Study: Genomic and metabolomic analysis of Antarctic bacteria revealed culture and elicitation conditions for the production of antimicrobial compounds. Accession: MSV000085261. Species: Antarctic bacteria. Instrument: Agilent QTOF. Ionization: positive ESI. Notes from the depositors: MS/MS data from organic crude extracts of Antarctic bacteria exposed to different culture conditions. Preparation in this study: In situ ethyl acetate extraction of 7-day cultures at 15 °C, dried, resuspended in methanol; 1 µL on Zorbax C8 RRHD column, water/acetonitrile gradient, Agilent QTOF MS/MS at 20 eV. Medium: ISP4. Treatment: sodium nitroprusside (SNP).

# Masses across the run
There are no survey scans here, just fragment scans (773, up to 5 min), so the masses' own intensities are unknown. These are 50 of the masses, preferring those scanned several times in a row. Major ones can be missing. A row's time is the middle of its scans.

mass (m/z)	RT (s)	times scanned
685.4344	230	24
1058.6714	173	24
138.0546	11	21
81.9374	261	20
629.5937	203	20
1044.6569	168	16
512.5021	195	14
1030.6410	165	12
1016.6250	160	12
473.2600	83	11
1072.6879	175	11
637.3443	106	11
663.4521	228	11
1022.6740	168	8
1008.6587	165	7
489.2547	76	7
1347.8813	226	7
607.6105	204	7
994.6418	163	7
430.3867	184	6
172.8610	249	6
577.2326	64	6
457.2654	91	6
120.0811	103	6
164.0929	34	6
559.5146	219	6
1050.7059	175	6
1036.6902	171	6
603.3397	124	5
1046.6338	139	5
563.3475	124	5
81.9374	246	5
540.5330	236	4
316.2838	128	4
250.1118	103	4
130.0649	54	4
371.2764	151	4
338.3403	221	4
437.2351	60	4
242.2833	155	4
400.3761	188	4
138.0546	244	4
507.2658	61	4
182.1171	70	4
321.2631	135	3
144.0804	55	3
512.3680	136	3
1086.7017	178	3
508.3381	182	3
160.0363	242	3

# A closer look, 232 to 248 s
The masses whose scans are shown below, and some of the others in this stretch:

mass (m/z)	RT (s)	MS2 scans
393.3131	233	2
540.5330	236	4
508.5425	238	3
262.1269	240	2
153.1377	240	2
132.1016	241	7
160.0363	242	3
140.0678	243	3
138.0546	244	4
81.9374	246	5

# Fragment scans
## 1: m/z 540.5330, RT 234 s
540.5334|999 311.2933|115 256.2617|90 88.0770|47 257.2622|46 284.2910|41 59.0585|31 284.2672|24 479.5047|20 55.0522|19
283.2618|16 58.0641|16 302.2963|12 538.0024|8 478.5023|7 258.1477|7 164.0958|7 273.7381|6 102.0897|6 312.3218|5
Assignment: The ion is C34H70NO3+.
Annotated peaks: 58.0641 C3H8N+; 88.0770 C4H10NO+; 102.0897 C5H12NO+; 256.2617 C16H34NO+; 283.2618 C18H35O2+; 284.2910 C18H38NO+; 311.2933 C20H39O2+; 540.5334 C34H70NO3+ (precursor)

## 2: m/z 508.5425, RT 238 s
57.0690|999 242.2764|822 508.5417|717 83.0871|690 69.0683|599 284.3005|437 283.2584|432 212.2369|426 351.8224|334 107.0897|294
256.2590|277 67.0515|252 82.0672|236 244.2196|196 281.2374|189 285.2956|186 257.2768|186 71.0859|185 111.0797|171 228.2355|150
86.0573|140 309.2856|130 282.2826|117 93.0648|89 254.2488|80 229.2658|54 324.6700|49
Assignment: By mass alone: 71.0859 C5H11+, 69.0683 C5H9+, 57.0690 C4H9+.

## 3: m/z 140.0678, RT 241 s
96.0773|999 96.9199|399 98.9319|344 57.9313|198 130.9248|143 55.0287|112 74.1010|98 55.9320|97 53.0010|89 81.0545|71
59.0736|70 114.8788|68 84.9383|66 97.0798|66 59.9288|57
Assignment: Best ion formula, uncertain: C5H11NNaO2+. A better scan would help confirm this. Much of the strong signal is not assigned to this ion.

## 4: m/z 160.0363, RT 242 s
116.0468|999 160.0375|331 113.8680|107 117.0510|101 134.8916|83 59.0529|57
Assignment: C7H7NNaO2+; most likely C7H7NO2 as [M+Na]+. No structure assigned. A better scan would help confirm this.
Annotated peaks: 116.0468 C6H7NNa+ (CO2 lost); 160.0375 C7H7NNaO2+ (precursor)
Possible structures for C7H7NO2 [M+Na]+ (probability): 2-Pyridylacetic acid, O=C(O)Cc1ccccn1 (17%); 6-methylpyridine-2-carboxylic acid, Cc1cccc(C(=O)O)n1 (3%); not listed (80%)

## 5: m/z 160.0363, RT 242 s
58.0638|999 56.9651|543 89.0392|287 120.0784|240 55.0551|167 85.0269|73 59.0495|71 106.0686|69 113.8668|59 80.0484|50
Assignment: Best ion formula, uncertain: C7H7NNaO2+. A better scan would help confirm this. Much of the strong signal is not assigned to this ion.

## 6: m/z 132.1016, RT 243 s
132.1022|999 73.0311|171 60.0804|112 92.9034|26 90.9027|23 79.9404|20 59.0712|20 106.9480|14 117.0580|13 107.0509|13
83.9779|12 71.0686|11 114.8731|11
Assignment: The ion is C6H14NO2+. A better scan would help confirm this.

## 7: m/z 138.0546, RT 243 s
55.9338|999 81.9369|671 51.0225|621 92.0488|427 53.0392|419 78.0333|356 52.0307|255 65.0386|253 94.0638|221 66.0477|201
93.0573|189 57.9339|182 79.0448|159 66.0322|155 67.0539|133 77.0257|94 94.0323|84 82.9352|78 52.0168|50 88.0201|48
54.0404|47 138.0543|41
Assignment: Appears at about the same time as scan 4, and together they fit one molecule, C7H7NO2, as [M+Na]+ there and [M+H]+ here. The ion is then C7H8NO2+.
Annotated peaks: 51.0225 C4H3+ (C3H5NO2 lost); 52.0168 C3H2N+ (C4H6O2 lost); 53.0392 C4H5+ (C3H3NO2 lost); 65.0386 C5H5+ (C2H3NO2 lost); 66.0322 C4H4N+ (C3H4O2 lost); 67.0539 C5H7+ (C2HNO2 lost); 78.0333 C5H4N+ (C2H4O2 lost); 92.0488 C6H6N+ (CH2O2 lost); 94.0638 C6H8N+ (CO2 lost); 138.0543 C7H8NO2+ (precursor)

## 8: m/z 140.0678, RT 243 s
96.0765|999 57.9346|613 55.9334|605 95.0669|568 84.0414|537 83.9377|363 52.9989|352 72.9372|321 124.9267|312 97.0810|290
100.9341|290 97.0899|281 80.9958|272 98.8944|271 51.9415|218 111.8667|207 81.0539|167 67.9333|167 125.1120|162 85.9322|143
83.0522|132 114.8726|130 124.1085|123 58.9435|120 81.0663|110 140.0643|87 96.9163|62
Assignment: Best ion formula, uncertain: C5H11NNaO2+. A better scan would help confirm this. Much of the strong signal is not assigned to this ion.

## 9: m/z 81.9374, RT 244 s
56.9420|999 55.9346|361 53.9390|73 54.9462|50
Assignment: Likely inorganic or metal-containing ion.

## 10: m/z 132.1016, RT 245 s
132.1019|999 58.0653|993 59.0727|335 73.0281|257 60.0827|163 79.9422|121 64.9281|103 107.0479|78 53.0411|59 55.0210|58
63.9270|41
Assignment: C6H14NO2+; most likely C6H13NO2 as [M+H]+. No structure assigned. A better scan would help confirm this.
Annotated peaks: 58.0653 C3H8N+ (C3H6O2 lost); 73.0281 C3H5O2+ (C3H9N lost); 132.1019 C6H14NO2+ (precursor)

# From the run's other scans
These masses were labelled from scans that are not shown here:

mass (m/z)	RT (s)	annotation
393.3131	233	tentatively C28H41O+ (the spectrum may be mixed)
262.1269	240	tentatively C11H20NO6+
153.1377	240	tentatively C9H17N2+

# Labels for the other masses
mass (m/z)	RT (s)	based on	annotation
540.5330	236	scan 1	C34H70NO3+
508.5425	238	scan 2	unknown
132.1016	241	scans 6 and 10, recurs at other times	probably C6H13NO2 [M+H]+ (perhaps background, or a peak's tail)
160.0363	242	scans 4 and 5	probably C7H7NO2 [M+Na]+
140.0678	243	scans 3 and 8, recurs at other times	tentatively C5H11NNaO2+ (the spectrum may be mixed) (perhaps background, or a peak's tail)
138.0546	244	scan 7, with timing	probably [M+H]+ of the molecule that gives 160.0363 (C7H7NO2)
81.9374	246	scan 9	probably an inorganic or metal-containing ion

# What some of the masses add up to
- At 242 s, 2 masses probably come from one molecule, C7H7NO2: 160.0363 [M+Na]+ and 138.0546 [M+H]+.